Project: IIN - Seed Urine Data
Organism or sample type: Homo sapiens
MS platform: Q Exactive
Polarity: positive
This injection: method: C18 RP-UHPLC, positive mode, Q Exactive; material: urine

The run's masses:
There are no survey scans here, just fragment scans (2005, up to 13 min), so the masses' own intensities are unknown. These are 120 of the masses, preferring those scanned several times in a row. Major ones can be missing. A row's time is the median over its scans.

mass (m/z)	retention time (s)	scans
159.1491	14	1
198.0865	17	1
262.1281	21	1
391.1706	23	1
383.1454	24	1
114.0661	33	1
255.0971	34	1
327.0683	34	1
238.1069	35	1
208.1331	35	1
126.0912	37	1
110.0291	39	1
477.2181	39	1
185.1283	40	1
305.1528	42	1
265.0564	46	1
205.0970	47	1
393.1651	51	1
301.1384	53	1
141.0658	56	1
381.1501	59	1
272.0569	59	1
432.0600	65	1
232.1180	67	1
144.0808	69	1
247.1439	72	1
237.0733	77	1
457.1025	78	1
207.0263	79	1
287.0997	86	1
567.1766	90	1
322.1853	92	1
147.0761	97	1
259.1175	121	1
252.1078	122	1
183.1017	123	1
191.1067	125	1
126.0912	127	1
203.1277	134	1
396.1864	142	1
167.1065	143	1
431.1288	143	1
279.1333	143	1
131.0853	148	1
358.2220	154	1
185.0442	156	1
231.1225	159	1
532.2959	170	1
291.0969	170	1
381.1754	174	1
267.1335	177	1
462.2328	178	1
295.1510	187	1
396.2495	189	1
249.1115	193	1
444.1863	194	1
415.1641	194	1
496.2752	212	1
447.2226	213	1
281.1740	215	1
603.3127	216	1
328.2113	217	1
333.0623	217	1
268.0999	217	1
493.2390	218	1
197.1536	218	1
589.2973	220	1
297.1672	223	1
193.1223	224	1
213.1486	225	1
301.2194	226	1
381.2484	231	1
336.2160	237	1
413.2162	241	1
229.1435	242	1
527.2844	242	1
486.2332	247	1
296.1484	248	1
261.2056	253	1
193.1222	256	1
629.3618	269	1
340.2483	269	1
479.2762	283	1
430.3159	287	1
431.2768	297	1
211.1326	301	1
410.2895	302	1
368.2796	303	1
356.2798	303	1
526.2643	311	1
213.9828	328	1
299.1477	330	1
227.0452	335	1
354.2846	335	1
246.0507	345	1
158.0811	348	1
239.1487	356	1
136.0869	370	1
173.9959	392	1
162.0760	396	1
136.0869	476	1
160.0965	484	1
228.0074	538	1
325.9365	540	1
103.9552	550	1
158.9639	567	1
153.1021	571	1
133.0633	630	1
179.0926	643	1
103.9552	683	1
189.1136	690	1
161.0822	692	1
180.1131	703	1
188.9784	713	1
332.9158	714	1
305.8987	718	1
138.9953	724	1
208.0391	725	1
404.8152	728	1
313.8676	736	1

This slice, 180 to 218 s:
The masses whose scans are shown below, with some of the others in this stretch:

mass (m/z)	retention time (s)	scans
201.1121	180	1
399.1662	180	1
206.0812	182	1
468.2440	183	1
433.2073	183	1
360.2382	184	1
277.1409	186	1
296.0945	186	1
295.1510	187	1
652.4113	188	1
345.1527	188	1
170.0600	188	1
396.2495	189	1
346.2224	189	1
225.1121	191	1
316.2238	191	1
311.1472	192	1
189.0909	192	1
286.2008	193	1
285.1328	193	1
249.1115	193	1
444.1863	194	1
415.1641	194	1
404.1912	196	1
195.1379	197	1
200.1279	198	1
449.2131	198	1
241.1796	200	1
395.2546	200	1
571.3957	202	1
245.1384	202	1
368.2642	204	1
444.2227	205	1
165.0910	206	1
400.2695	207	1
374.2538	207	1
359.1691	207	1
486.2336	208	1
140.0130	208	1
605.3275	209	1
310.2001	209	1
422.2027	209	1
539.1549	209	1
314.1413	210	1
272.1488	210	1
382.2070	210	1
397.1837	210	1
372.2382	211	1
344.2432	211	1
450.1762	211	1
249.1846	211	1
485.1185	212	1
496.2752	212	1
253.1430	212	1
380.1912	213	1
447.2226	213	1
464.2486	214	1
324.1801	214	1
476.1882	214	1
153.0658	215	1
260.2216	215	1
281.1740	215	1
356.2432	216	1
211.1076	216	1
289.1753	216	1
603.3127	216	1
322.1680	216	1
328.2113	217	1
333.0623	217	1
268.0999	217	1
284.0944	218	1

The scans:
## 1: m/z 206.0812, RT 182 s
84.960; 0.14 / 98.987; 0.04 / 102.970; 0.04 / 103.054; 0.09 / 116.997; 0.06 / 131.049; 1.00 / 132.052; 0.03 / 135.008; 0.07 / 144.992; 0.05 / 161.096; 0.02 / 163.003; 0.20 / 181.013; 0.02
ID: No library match. Ranked ion formulas (unconfirmed): C11H12NO3+ 0.51. The first would be C11H11NO3 as [M+H]+. If C11H12NO3+: assigned ions: 131.049 C9H7O+, 103.054 C8H7+. Precursor loses C2H5NO2 to 131.049.

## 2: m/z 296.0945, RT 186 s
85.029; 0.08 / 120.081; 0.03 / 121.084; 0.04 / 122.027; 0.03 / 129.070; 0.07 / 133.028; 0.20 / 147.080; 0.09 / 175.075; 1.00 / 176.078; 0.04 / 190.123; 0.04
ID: Tentative composition C14H18NO4S+. Confidence 0.59.
Peak assignments:
m/z 190.123 C12H16NO+ (loss of C2H2O3S)
m/z 175.075 C11H11O2+ (loss of C3H7NO2S)
m/z 147.080 C10H11O+ (loss of C4H7NO3S)
m/z 133.028 C8H5O2+ (loss of C6H13NO2S)
m/z 129.070 C10H9+ (loss of C4H9NO4S)
m/z 85.029 C4H5O2+

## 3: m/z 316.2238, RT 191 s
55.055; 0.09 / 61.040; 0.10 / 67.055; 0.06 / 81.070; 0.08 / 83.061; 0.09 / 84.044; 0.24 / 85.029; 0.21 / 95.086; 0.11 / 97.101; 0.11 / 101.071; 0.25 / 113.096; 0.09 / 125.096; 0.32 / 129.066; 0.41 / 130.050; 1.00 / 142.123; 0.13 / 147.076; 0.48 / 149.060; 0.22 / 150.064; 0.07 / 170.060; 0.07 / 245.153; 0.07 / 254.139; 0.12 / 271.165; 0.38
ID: Likely formula C15H26N2O4 ([M+NH4]+, ion C15H30N3O4+). Confidence 0.74.
Peak assignments:
m/z 271.165 C13H23N2O4+ (loss of C2H7N)
m/z 170.060 C11H8NO+
m/z 149.060 C9H9O2+
m/z 147.076 C5H11N2O3+ (loss of C10H19NO)
m/z 142.123 C8H16NO+ (loss of C7H14N2O3)
m/z 130.050 C5H8NO3+ (loss of C10H22N2O)
m/z 129.066 C5H9N2O2+ (loss of C10H21NO2)
m/z 125.096 C8H13O+ (loss of C7H17N3O3)
m/z 113.096 C7H13O+
m/z 101.071 C4H9N2O+
m/z 97.101 C7H13+
m/z 95.086 C7H11+
m/z 85.029 C4H5O2+
m/z 84.044 C4H6NO+
m/z 83.061 C4H7N2+
m/z 81.070 C6H9+
m/z 67.055 C5H7+
m/z 55.055 C4H7+

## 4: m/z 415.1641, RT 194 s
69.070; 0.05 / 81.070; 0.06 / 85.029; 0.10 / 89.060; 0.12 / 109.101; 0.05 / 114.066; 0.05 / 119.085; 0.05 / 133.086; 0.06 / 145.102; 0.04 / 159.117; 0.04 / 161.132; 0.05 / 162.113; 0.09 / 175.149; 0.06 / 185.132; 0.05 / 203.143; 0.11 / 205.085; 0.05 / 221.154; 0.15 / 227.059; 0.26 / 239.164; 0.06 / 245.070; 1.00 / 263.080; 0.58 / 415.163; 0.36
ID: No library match. Ranked ion formulas (unconfirmed): C17H27N4O6S+ 0.26. Small ions: 162.113 C7H16NO3+, 161.132 C12H17+, 133.086 C6H13O3+, 119.085 C9H11+, 109.101 C8H13+, 89.060 C4H9O2+, 85.029 C4H5O2+, 81.070 C6H9+, 69.070 C5H9+.

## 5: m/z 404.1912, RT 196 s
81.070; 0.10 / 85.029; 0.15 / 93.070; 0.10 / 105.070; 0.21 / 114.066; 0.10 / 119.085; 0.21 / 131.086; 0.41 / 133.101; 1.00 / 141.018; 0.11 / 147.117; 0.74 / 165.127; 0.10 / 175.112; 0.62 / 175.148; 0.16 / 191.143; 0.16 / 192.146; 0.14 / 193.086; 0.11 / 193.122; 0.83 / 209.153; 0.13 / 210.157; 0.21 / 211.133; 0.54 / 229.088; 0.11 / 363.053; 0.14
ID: Tentative composition C18H30NO9+. Another ion of the same compound would help confirm this. Confidence 0.53.
Peak assignments:
m/z 211.133 C12H19O3+ (loss of C6H11NO6)
m/z 209.153 C13H21O2+ (loss of C5H9NO7)
m/z 193.122 C12H17O2+
m/z 193.086 C11H13O3+
m/z 191.143 C13H19O+
m/z 175.148 C13H19+
m/z 175.112 C12H15O+
m/z 165.127 C11H17O+
m/z 147.117 C11H15+
m/z 141.018 C6H5O4+
m/z 133.101 C10H13+
m/z 131.086 C10H11+
m/z 119.085 C9H11+
m/z 105.070 C8H9+
m/z 93.070 C7H9+
m/z 85.029 C4H5O2+
m/z 81.070 C6H9+

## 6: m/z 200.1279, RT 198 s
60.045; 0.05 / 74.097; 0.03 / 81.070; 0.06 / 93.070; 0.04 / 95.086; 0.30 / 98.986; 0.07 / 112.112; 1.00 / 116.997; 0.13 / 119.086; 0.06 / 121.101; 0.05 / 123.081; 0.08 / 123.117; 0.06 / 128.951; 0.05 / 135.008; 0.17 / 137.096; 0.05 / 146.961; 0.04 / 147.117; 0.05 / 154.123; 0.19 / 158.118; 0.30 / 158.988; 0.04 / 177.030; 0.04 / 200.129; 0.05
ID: Likely formula C10H17NO3 ([M+H]+, ion C10H18NO3+). Confidence 0.77. Likely class: Carboxylic acids and derivatives.
Peak assignments:
m/z 200.129 precursor
m/z 158.118 C8H16NO2+ (loss of C2H2O)
m/z 154.123 C9H16NO+ (loss of CH2O2)
m/z 137.096 C9H13O+ (loss of CH5NO2)
m/z 123.117 C9H15+ (loss of CH3NO3)
m/z 123.081 C8H11O+ (loss of C2H7NO2)
m/z 121.101 C9H13+ (loss of CH5NO3)
m/z 119.086 C9H11+
m/z 112.112 C7H14N+ (loss of C3H4O3)
m/z 95.086 C7H11+ (loss of C3H7NO3)
m/z 93.070 C7H9+ (loss of C3H9NO3)
m/z 81.070 C6H9+ (loss of C4H9NO3)
m/z 60.045 C2H6NO+ (loss of C8H12O2)

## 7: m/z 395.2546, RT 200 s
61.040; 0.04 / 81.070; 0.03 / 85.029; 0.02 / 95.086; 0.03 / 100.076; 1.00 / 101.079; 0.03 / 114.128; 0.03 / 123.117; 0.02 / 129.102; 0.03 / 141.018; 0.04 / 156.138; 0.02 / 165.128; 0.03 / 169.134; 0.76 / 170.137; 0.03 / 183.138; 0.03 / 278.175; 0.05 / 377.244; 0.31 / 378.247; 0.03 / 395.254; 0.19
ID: Tentative composition C21H35N2O5+. Confidence 0.73.
Peak assignments:
m/z 395.254 precursor
m/z 377.244 C21H33N2O4+ (loss of H2O)
m/z 278.175 C16H24NO3+ (loss of C5H11NO2)
m/z 169.134 C9H17N2O+
m/z 141.018 C6H5O4+
m/z 100.076 C5H10NO+

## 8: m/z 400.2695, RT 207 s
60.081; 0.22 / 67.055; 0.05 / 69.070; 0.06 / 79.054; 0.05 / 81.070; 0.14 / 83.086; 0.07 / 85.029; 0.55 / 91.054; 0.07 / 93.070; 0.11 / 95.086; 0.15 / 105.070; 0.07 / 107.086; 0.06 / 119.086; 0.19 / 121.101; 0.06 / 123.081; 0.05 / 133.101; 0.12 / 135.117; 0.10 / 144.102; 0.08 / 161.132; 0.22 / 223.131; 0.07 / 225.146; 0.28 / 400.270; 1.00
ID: [M+H]+ of CAR 14:2;O2, C21H37NO6 (rule-based lipid annotation). The places of the oxygens and of any double bond are not determined.
Peak assignments:
m/z 400.270 precursor
m/z 161.132 C12H17+
m/z 144.102 C7H14NO2+
m/z 135.117 C10H15+
m/z 133.101 C10H13+
m/z 123.081 C8H11O+
m/z 121.101 C9H13+
m/z 119.086 C9H11+
m/z 107.086 C8H11+
m/z 105.070 C8H9+
m/z 95.086 C7H11+
m/z 93.070 C7H9+
m/z 91.054 C7H7+
m/z 85.029 C4H5O2+
m/z 83.086 C6H11+
m/z 81.070 C6H9+
m/z 79.054 C6H7+
m/z 69.070 C5H9+
m/z 67.055 C5H7+
m/z 60.081 C3H10N+

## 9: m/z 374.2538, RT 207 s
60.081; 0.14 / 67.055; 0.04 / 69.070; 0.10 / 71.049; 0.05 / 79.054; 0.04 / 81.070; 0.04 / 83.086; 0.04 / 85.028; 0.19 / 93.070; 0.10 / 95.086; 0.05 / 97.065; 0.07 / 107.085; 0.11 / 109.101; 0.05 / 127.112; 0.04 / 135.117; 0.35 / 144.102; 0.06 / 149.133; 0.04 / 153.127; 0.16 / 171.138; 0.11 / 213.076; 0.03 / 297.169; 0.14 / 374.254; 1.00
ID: [M+H]+ of CAR 12:1;O2, C19H35NO6 (rule-based lipid annotation). Only the carbons, unsaturation and extra oxygens of the chain are known.
Peak assignments:
m/z 374.254 precursor
m/z 297.169 C16H25O5+
m/z 171.138 C10H19O2+
m/z 153.127 C10H17O+
m/z 149.133 C11H17+
m/z 144.102 C7H14NO2+
m/z 135.117 C10H15+
m/z 127.112 C8H15O+
m/z 109.101 C8H13+
m/z 107.085 C8H11+
m/z 97.065 C6H9O+
m/z 95.086 C7H11+
m/z 93.070 C7H9+
m/z 85.028 C4H5O2+
m/z 83.086 C6H11+
m/z 81.070 C6H9+
m/z 79.054 C6H7+
m/z 71.049 C4H7O+
m/z 69.070 C5H9+
m/z 67.055 C5H7+
m/z 60.081 C3H10N+

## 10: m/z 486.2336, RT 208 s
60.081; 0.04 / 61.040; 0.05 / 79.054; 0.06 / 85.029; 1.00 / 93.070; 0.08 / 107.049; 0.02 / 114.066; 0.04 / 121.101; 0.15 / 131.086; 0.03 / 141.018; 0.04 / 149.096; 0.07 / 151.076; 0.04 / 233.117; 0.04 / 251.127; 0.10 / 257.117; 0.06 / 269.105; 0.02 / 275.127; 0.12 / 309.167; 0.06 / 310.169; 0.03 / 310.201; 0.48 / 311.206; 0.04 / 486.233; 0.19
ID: Likely formula C23H35NO10 ([M+H]+, ion C23H36NO10+). Confidence 0.92.
Peak assignments:
m/z 486.233 precursor
m/z 310.201 C17H28NO4+ (loss of C6H8O6)
m/z 275.127 C16H19O4+
m/z 257.117 C16H17O3+
m/z 251.127 C14H19O4+
m/z 149.096 C10H13O+
m/z 121.101 C9H13+
m/z 93.070 C7H9+
m/z 85.029 C4H5O2+
m/z 79.054 C6H7+
m/z 60.081 C3H10N+

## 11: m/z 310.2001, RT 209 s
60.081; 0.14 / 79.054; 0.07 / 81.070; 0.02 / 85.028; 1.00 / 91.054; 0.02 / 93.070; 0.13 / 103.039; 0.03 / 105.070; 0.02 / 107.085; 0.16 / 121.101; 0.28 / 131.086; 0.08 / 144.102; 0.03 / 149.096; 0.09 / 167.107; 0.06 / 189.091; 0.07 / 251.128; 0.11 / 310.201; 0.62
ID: acylcarnitine; CAR 10:3; C17H27NO4; [M+H]+.
Peak assignments:
m/z 310.201 precursor
m/z 251.128 C14H19O4+ (loss of C3H9N)
m/z 167.107 C10H15O2+ (loss of C7H13NO2)
m/z 149.096 C10H13O+ (loss of C7H15NO3)
m/z 131.086 C10H11+ (loss of C7H17NO4)
m/z 121.101 C9H13+ (loss of C8H15NO4)
m/z 107.085 C8H11+
m/z 93.070 C7H9+
m/z 85.028 C4H5O2+
m/z 79.054 C6H7+
m/z 60.081 C3H10N+

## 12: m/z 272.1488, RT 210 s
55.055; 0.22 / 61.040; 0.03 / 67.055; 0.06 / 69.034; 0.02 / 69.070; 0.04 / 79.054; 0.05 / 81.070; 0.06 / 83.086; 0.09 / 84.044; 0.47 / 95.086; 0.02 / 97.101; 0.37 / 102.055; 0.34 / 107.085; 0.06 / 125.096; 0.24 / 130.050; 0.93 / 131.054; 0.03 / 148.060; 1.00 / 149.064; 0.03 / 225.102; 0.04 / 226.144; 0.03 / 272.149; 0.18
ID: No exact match. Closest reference: 3-hydroxylauroyl glutamic acid, CCCCCCCCCC(O)CC(=O)NC(CCC(=O)O)C(=O)O ([M+H-H2O]+ 328.2118), shifted by -56.0626 (-C4H8). Ion formula C13H22NO5+. The link is tentative.
Peak assignments:
m/z 272.149 precursor
m/z 226.144 C12H20NO3+ (loss of CH2O2)
m/z 148.060 C5H10NO4+ (loss of C8H12O)
m/z 130.050 C5H8NO3+ (loss of C8H14O2)
m/z 125.096 C8H13O+ (loss of C5H9NO4)
m/z 107.085 C8H11+ (loss of C5H11NO5)
m/z 102.055 C4H8NO2+ (loss of C9H14O3)
m/z 97.101 C7H13+ (loss of C6H9NO5)
m/z 95.086 C7H11+ (loss of C6H11NO5)
m/z 84.044 C4H6NO+ (loss of C9H16O4)
m/z 83.086 C6H11+ (loss of C7H11NO5)
m/z 81.070 C6H9+ (loss of C7H13NO5)
m/z 79.054 C6H7+ (loss of C7H15NO5)
m/z 69.070 C5H9+
m/z 67.055 C5H7+
m/z 55.055 C4H7+

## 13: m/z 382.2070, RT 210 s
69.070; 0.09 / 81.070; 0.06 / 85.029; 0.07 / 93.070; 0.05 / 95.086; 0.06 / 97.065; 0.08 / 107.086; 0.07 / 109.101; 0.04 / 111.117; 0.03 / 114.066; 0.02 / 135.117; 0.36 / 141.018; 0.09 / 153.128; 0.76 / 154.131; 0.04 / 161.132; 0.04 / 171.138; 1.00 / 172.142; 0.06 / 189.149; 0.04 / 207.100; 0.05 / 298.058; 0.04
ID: Likely formula C16H28O9 ([M+NH4]+, ion C16H32NO9+). Confidence 0.97.
Peak assignments:
m/z 171.138 C10H19O2+
m/z 153.128 C10H17O+
m/z 141.018 C6H5O4+
m/z 135.117 C10H15+
m/z 109.101 C8H13+
m/z 107.086 C8H11+
m/z 97.065 C6H9O+
m/z 95.086 C7H11+
m/z 93.070 C7H9+
m/z 85.029 C4H5O2+
m/z 81.070 C6H9+
m/z 69.070 C5H9+

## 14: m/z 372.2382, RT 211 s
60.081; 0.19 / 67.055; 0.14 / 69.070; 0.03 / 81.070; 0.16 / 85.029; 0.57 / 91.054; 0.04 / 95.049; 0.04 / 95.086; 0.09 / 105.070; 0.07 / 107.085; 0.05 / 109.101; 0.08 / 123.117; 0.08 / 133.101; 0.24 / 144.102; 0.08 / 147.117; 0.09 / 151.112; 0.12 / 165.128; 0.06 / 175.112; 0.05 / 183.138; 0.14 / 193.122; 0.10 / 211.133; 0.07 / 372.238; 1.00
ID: acylcarnitine; CAR 12:2;O2; C19H33NO6; [M+H]+.
Peak assignments:
m/z 372.238 precursor
m/z 211.133 C12H19O3+ (loss of C7H15NO3)
m/z 193.122 C12H17O2+ (loss of C7H17NO4)
m/z 183.138 C11H19O2+ (loss of C8H15NO4)
m/z 175.112 C12H15O+
m/z 165.128 C11H17O+
m/z 151.112 C10H15O+
m/z 147.117 C11H15+
m/z 144.102 C7H14NO2+
m/z 133.101 C10H13+
m/z 123.117 C9H15+
m/z 109.101 C8H13+
m/z 107.085 C8H11+
m/z 105.070 C8H9+
m/z 95.086 C7H11+
m/z 95.049 C6H7O+
m/z 91.054 C7H7+
m/z 85.029 C4H5O2+
m/z 81.070 C6H9+
m/z 69.070 C5H9+
m/z 67.055 C5H7+
m/z 60.081 C3H10N+

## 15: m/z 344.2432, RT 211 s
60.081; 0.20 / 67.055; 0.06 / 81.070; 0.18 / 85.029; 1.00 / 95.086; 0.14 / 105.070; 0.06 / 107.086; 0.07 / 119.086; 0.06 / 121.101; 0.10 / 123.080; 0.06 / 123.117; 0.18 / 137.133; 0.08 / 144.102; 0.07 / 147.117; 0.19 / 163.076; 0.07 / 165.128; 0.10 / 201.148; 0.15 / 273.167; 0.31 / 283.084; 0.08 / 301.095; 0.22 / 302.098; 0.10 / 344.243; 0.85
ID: CAR 11:1;O, C18H33NO5, [M+H]+; acylcarnitine by its class-specific fragments.
Peak assignments:
m/z 344.243 precursor
m/z 201.148 C11H21O3+ (loss of C7H13NO2)
m/z 165.128 C11H17O+ (loss of C7H17NO4)
m/z 163.076 C10H11O2+
m/z 147.117 C11H15+
m/z 144.102 C7H14NO2+
m/z 137.133 C10H17+
m/z 123.117 C9H15+
m/z 123.080 C8H11O+
m/z 121.101 C9H13+
m/z 119.086 C9H11+
m/z 107.086 C8H11+
m/z 105.070 C8H9+
m/z 95.086 C7H11+
m/z 85.029 C4H5O2+
m/z 81.070 C6H9+
m/z 67.055 C5H7+
m/z 60.081 C3H10N+

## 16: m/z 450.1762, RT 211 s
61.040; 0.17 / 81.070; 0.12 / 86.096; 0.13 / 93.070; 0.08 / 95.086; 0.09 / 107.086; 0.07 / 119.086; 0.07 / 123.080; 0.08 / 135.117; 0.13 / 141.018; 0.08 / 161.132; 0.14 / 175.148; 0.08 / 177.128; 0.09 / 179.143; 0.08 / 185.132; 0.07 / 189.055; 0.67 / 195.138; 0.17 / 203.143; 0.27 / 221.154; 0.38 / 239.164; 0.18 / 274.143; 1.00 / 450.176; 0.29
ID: Likely formula C22H27NO9 ([M+H]+, ion C22H28NO9+). Confidence 0.95.
Candidates for C22H27NO9 [M+H]+, with the chance of each:
O=C(O)C1OC(Oc2cc(C=CC=CC(=O)N3CCCCC3)ccc2O)C(O)C(O)C1O, p=0.19
O=C(O)C1OC(Oc2ccc(C=CC=CC(=O)N3CCCCC3)cc2O)C(O)C(O)C1O (in silico), p=0.07
other, p=0.74
Peak assignments:
m/z 450.176 precursor
m/z 274.143 C16H20NO3+ (loss of C6H8O6)
m/z 239.164 C14H23O3+
m/z 221.154 C14H21O2+
m/z 203.143 C14H19O+
m/z 195.138 C12H19O2+
m/z 189.055 C11H9O3+
m/z 185.132 C14H17+
m/z 179.143 C12H19O+
m/z 177.128 C12H17O+
m/z 175.148 C13H19+
m/z 161.132 C12H17+
m/z 141.018 C6H5O4+
m/z 135.117 C10H15+
m/z 123.080 C8H11O+
m/z 119.086 C9H11+
m/z 107.086 C8H11+
m/z 95.086 C7H11+
m/z 93.070 C7H9+
m/z 86.096 C5H12N+
m/z 81.070 C6H9+

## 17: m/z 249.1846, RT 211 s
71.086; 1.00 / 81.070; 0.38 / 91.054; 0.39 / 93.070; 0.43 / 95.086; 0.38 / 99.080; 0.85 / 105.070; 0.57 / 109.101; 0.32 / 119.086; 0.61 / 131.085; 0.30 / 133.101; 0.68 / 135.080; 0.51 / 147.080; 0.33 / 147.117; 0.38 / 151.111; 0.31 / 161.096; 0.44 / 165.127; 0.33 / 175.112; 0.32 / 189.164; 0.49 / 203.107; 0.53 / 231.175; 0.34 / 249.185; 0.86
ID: The ion is C16H25O2+. Confidence 1.00.
Peak assignments:
m/z 249.185 precursor
m/z 231.175 C16H23O+ (loss of H2O)
m/z 189.164 C14H21+ (loss of C2H4O2)
m/z 175.112 C12H15O+ (loss of C4H10O)
m/z 165.127 C11H17O+ (loss of C5H8O)
m/z 161.096 C11H13O+ (loss of C5H12O)
m/z 151.111 C10H15O+ (loss of C6H10O)
m/z 147.117 C11H15+ (loss of C5H10O2)
m/z 147.080 C10H11O+ (loss of C6H14O)
m/z 135.080 C9H11O+ (loss of C7H14O)
m/z 133.101 C10H13+ (loss of C6H12O2)
m/z 131.085 C10H11+ (loss of C6H14O2)
m/z 119.086 C9H11+ (loss of C7H14O2)
m/z 109.101 C8H13+ (loss of C8H12O2)
m/z 105.070 C8H9+ (loss of C8H16O2)
m/z 99.080 C6H11O+ (loss of C10H14O)
m/z 95.086 C7H11+ (loss of C9H14O2)
m/z 93.070 C7H9+ (loss of C9H16O2)
m/z 91.054 C7H7+ (loss of C9H18O2)
m/z 81.070 C6H9+ (loss of C10H16O2)
m/z 71.086 C5H11+ (loss of C11H14O2)

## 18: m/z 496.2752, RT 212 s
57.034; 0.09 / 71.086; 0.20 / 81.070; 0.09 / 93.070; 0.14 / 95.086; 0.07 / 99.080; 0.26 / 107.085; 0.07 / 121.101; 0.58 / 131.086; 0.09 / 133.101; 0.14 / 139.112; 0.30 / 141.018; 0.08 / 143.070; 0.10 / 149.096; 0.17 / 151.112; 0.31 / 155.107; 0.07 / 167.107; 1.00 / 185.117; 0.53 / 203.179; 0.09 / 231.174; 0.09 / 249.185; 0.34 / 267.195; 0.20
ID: Likely formula C22H38O11 ([M+NH4]+, ion C22H42NO11+). Confidence 0.98.
Peak assignments:
m/z 267.195 C16H27O3+
m/z 249.185 C16H25O2+
m/z 231.174 C16H23O+
m/z 203.179 C15H23+
m/z 185.117 C10H17O3+
m/z 167.107 C10H15O2+
m/z 155.107 C9H15O2+
m/z 151.112 C10H15O+
m/z 149.096 C10H13O+
m/z 143.070 C7H11O3+
m/z 141.018 C6H5O4+
m/z 139.112 C9H15O+
m/z 133.101 C10H13+
m/z 131.086 C10H11+
m/z 121.101 C9H13+
m/z 107.085 C8H11+
m/z 99.080 C6H11O+
m/z 95.086 C7H11+
m/z 93.070 C7H9+
m/z 81.070 C6H9+
m/z 71.086 C5H11+
m/z 57.034 C3H5O+

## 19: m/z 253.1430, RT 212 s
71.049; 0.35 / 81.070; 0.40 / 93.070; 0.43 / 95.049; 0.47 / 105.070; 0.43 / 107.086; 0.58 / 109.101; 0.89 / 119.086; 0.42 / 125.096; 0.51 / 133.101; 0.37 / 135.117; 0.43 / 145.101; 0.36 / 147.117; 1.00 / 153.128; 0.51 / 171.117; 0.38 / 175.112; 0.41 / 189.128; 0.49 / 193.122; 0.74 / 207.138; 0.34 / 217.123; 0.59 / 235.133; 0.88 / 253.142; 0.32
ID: Likely formula C14H20O4 ([M+H]+, ion C14H21O4+). Confidence 0.80.
Peak assignments:
m/z 253.142 precursor
m/z 235.133 C14H19O3+ (loss of H2O)
m/z 217.123 C14H17O2+ (loss of 2 H2O)
m/z 207.138 C13H19O2+ (loss of CH2O2)
m/z 193.122 C12H17O2+ (loss of C2H4O2)
m/z 189.128 C13H17O+ (loss of CH2O2 + H2O)
m/z 175.112 C12H15O+ (loss of C2H6O3)
m/z 171.117 C13H15+
m/z 153.128 C10H17O+ (loss of C4H4O3)
m/z 147.117 C11H15+ (loss of C3H6O4)
m/z 145.101 C11H13+ (loss of C3H8O4)
m/z 135.117 C10H15+ (loss of C4H6O4)
m/z 133.101 C10H13+ (loss of C4H8O4)
m/z 125.096 C8H13O+ (loss of C6H8O3)
m/z 119.086 C9H11+ (loss of C5H10O4)
m/z 109.101 C8H13+ (loss of C6H8O4)
m/z 107.086 C8H11+ (loss of C6H10O4)
m/z 105.070 C8H9+ (loss of C6H12O4)
m/z 95.049 C6H7O+ (loss of C8H14O3)
m/z 93.070 C7H9+ (loss of C7H12O4)
m/z 81.070 C6H9+ (loss of C8H12O4)
m/z 71.049 C4H7O+ (loss of C10H14O3)

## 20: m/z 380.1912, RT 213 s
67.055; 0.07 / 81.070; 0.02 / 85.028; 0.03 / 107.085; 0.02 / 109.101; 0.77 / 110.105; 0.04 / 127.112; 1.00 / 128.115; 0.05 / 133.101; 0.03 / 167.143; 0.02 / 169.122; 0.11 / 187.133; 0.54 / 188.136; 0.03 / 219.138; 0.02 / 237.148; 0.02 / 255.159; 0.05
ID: Likely formula C16H26O9 ([M+NH4]+, ion C16H30NO9+). Confidence 0.98.
Peak assignments:
m/z 255.159 C14H23O4+ (loss of C2H7NO5)
m/z 187.133 C10H19O3+ (loss of C6H11NO6)
m/z 169.122 C10H17O2+
m/z 127.112 C8H15O+
m/z 109.101 C8H13+
m/z 67.055 C5H7+

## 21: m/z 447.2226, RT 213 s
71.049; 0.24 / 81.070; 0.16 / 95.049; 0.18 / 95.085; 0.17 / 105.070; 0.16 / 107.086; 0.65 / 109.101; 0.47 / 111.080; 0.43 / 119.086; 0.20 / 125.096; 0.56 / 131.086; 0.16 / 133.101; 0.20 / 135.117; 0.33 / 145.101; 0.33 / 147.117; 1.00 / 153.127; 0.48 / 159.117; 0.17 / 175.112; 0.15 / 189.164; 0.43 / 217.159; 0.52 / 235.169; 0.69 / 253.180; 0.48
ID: The ion is C21H35O10+. Confidence 0.98.
Peak assignments:
m/z 253.180 C15H25O3+ (loss of C6H10O7)
m/z 235.169 C15H23O2+
m/z 217.159 C15H21O+
m/z 189.164 C14H21+
m/z 175.112 C12H15O+
m/z 159.117 C12H15+
m/z 153.127 C10H17O+
m/z 147.117 C11H15+
m/z 145.101 C11H13+
m/z 135.117 C10H15+
m/z 133.101 C10H13+
m/z 131.086 C10H11+
m/z 125.096 C8H13O+
m/z 119.086 C9H11+
m/z 111.080 C7H11O+
m/z 109.101 C8H13+
m/z 107.086 C8H11+
m/z 105.070 C8H9+
m/z 95.085 C7H11+
m/z 95.049 C6H7O+
m/z 81.070 C6H9+
m/z 71.049 C4H7O+

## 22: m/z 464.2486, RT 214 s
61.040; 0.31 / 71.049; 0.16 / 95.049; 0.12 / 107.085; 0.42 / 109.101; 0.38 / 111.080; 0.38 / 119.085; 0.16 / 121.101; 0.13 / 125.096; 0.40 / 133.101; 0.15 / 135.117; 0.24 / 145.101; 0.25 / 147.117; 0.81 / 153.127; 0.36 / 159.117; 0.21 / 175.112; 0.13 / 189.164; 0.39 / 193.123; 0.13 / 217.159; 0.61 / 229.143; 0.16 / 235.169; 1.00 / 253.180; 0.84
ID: Likely formula C21H34O10 ([M+NH4]+, ion C21H38NO10+). Confidence 0.97.
Peak assignments:
m/z 253.180 C15H25O3+
m/z 235.169 C15H23O2+
m/z 229.143 C12H21O4+
m/z 217.159 C15H21O+
m/z 193.123 C12H17O2+
m/z 189.164 C14H21+
m/z 175.112 C12H15O+
m/z 159.117 C12H15+
m/z 153.127 C10H17O+
m/z 147.117 C11H15+
m/z 145.101 C11H13+
m/z 135.117 C10H15+
m/z 133.101 C10H13+
m/z 125.096 C8H13O+
m/z 121.101 C9H13+
m/z 119.085 C9H11+
m/z 111.080 C7H11O+
m/z 109.101 C8H13+
m/z 107.085 C8H11+
m/z 95.049 C6H7O+
m/z 71.049 C4H7O+

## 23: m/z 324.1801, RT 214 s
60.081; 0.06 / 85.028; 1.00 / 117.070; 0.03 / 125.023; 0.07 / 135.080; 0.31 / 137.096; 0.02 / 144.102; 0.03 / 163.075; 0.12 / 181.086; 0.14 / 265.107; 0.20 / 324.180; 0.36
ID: The ion is C17H26NO5+. Confidence 0.94. Likely class: Fatty Acyls.
Peak assignments:
m/z 324.180 precursor
m/z 265.107 C14H17O5+ (loss of C3H9N)
m/z 181.086 C10H13O3+ (loss of C7H13NO2)
m/z 163.075 C10H11O2+ (loss of C7H15NO3)
m/z 135.080 C9H11O+ (loss of C8H15NO4)
m/z 125.023 C6H5O3+ (loss of C11H21NO2)
m/z 85.028 C4H5O2+
m/z 60.081 C3H10N+

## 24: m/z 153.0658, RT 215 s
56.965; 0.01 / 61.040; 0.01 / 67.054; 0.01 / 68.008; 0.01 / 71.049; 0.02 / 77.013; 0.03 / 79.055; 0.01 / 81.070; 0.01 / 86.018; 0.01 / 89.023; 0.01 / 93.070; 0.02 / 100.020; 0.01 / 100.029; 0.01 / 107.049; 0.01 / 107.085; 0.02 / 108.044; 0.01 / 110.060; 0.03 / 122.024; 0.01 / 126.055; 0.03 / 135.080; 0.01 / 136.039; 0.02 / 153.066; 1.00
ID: Likely N1-Methyl-2-pyridone-5-carboxamide, Cn1cc(C(N)=O)ccc1=O (C7H8N2O2, [M+H]+). Confidence 0.83.
Candidates for C7H8N2O2 [M+H]+, with the chance of each:
N1-Methyl-2-pyridone-5-carboxamide, Cn1cc(C(N)=O)ccc1=O, p=0.83
other, p=0.17
Peak assignments:
m/z 153.066 precursor
m/z 136.039 C7H6NO2+ (loss of NH3)
m/z 126.055 C6H8NO2+ (loss of HCN)
m/z 122.024 C6H4NO2+ (loss of CH5N)
m/z 110.060 C6H8NO+ (loss of HNCO)
m/z 108.044 C6H6NO+ (loss of CH3NO)
m/z 81.070 C6H9+ (loss of CN2O2)
m/z 79.055 C6H7+ (loss of CH2N2O2)
m/z 77.013 C4HN2+ (loss of C3H8O2)
m/z 71.049 C4H7O+ (loss of C3H2N2O)
m/z 67.054 C5H7+ (loss of C2H2N2O2)

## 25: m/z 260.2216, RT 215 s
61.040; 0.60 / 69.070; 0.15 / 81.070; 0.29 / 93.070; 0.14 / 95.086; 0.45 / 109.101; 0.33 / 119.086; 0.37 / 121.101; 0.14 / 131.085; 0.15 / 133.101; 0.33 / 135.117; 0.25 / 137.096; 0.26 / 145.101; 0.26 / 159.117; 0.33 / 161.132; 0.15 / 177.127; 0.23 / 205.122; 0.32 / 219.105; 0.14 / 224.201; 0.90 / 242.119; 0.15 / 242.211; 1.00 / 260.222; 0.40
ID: Tentative composition C14H30NO3+. Confidence 0.84.
Peak assignments:
m/z 260.222 precursor
m/z 242.211 C14H28NO2+ (loss of H2O)
m/z 224.201 C14H26NO+ (loss of 2 H2O)
m/z 161.132 C12H17+
m/z 137.096 C9H13O+
m/z 135.117 C10H15+
m/z 133.101 C10H13+
m/z 131.085 C10H11+
m/z 121.101 C9H13+
m/z 119.086 C9H11+
m/z 109.101 C8H13+
m/z 95.086 C7H11+
m/z 93.070 C7H9+
m/z 81.070 C6H9+
m/z 69.070 C5H9+ (loss of C9H21NO3)

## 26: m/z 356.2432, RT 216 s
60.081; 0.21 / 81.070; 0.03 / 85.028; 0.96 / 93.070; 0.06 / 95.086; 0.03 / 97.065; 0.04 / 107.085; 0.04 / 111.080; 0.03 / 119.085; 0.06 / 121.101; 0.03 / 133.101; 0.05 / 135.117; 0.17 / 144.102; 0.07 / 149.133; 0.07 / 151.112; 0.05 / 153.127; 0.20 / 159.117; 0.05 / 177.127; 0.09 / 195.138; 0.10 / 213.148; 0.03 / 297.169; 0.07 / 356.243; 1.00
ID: Fragments are those of a acylcarnitine. Mass fits CAR 12:2;O, C19H33NO5, as [M+H]+.
Peak assignments:
m/z 356.243 precursor
m/z 297.169 C16H25O5+ (loss of C3H9N)
m/z 195.138 C12H19O2+ (loss of C7H15NO3)
m/z 177.127 C12H17O+ (loss of C7H17NO4)
m/z 159.117 C12H15+
m/z 153.127 C10H17O+
m/z 151.112 C10H15O+
m/z 149.133 C11H17+
m/z 144.102 C7H14NO2+
m/z 135.117 C10H15+
m/z 133.101 C10H13+
m/z 119.085 C9H11+
m/z 107.085 C8H11+
m/z 97.065 C6H9O+
m/z 93.070 C7H9+
m/z 85.028 C4H5O2+
m/z 60.081 C3H10N+

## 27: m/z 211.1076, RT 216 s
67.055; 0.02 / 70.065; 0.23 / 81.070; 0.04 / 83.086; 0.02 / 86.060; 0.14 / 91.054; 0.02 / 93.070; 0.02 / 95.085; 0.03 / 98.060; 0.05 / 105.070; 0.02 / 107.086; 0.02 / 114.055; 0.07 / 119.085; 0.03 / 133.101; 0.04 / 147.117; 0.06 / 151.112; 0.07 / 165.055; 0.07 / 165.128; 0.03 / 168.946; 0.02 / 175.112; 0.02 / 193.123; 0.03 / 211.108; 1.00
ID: Likely formula C10H14N2O3 ([M+H]+, ion C10H15N2O3+). Confidence 0.77.
Candidates for C10H14N2O3 [M+H]+, with the chance of each:
Cyclic-Pro-hyp, O=C1C2CC(O)CN2C(=O)C2CCCN12, p=0.31
CC1(C)CC2(C)OC2C2(C1)N=NC(=O)O2, p=0.05
other, p=0.64
Peak assignments:
m/z 211.108 precursor
m/z 165.055 C9H9O3+ (loss of CH6N2)
m/z 119.085 C9H11+ (loss of CH4N2O3)
m/z 114.055 C5H8NO2+ (loss of C5H7NO)
m/z 107.086 C8H11+ (loss of C2H4N2O3)
m/z 105.070 C8H9+ (loss of C2H6N2O3)
m/z 98.060 C5H8NO+ (loss of C5H7NO2)
m/z 95.085 C7H11+ (loss of C3H4N2O3)
m/z 93.070 C7H9+ (loss of C3H6N2O3)
m/z 91.054 C7H7+ (loss of C3H8N2O3)
m/z 86.060 C4H8NO+ (loss of C6H7NO2)
m/z 83.086 C6H11+ (loss of C4H4N2O3)
m/z 81.070 C6H9+ (loss of C4H6N2O3)
m/z 70.065 C4H8N+ (loss of C6H7NO3)
m/z 67.055 C5H7+ (loss of C5H8N2O3)

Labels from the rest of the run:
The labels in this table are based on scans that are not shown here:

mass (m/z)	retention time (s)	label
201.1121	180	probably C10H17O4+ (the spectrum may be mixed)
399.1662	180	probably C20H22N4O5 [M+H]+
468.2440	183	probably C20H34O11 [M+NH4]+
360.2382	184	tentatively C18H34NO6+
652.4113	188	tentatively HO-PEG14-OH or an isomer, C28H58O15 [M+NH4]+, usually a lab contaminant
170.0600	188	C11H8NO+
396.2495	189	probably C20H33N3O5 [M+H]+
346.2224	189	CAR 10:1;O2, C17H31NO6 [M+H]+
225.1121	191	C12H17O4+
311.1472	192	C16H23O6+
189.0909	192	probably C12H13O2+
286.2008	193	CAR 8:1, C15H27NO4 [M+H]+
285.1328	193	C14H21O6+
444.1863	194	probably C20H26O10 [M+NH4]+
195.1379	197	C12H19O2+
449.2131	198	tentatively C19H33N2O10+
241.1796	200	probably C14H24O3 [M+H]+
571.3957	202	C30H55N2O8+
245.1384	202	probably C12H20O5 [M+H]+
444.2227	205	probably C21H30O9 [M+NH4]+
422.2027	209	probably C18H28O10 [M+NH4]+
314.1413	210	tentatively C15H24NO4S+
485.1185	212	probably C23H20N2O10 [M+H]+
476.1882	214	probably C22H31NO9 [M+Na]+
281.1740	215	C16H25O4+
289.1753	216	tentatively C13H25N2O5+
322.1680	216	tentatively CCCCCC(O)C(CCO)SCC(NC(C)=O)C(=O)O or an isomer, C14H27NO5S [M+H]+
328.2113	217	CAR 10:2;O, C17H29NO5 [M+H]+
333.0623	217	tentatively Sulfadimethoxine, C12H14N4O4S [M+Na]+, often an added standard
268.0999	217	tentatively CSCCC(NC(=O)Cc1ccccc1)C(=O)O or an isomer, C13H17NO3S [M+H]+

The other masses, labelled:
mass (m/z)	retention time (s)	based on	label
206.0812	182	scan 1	not assigned
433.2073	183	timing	probably [M+H-H2O]+ of the molecule that gives 468.2440 (C20H34O11)
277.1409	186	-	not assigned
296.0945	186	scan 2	tentatively C14H18NO4S+
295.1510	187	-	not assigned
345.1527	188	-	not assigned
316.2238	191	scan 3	probably C15H26N2O4 [M+NH4]+
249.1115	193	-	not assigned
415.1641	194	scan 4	not assigned
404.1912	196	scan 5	tentatively C18H30NO9+
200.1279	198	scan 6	probably C10H17NO3 [M+H]+
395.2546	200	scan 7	tentatively C21H35N2O5+
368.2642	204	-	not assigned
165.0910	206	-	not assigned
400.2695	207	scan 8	CAR 14:2;O2, C21H37NO6 [M+H]+
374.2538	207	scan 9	CAR 12:1;O2, C19H35NO6 [M+H]+
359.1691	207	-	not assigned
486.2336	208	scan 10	probably C23H35NO10 [M+H]+
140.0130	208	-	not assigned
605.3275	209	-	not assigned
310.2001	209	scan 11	CAR 10:3, C17H27NO4 [M+H]+
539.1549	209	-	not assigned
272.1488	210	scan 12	C13H22NO5+
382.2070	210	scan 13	probably C16H28O9 [M+NH4]+
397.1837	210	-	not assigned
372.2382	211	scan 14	CAR 12:2;O2, C19H33NO6 [M+H]+
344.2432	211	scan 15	CAR 11:1;O, C18H33NO5 [M+H]+
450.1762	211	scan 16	probably C22H27NO9 [M+H]+
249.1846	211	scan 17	C16H25O2+
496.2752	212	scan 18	probably C22H38O11 [M+NH4]+
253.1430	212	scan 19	probably C14H20O4 [M+H]+
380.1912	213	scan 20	probably C16H26O9 [M+NH4]+
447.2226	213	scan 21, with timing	probably [M+H]+ of the molecule that gives 464.2486 (C21H34O10)
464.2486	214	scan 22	probably C21H34O10 [M+NH4]+
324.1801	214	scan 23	C17H26NO5+
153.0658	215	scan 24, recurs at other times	likely N1-Methyl-2-pyridone-5-carboxamide, C7H8N2O2 [M+H]+ (perhaps background, or a peak's tail)
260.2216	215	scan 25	tentatively C14H30NO3+
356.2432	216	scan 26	CAR 12:2;O, C19H33NO5 [M+H]+
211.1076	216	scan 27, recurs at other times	probably C10H14N2O3 [M+H]+ (perhaps background, or a peak's tail)
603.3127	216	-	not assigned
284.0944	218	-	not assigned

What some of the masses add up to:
- At 183 s, 2 masses probably come from one molecule, C20H34O11: 468.2440 [M+NH4]+ and 433.2073 [M+H-H2O]+.
- At 214 s, 2 masses probably come from one molecule, C21H34O10: 464.2486 [M+NH4]+ and 447.2226 [M+H]+.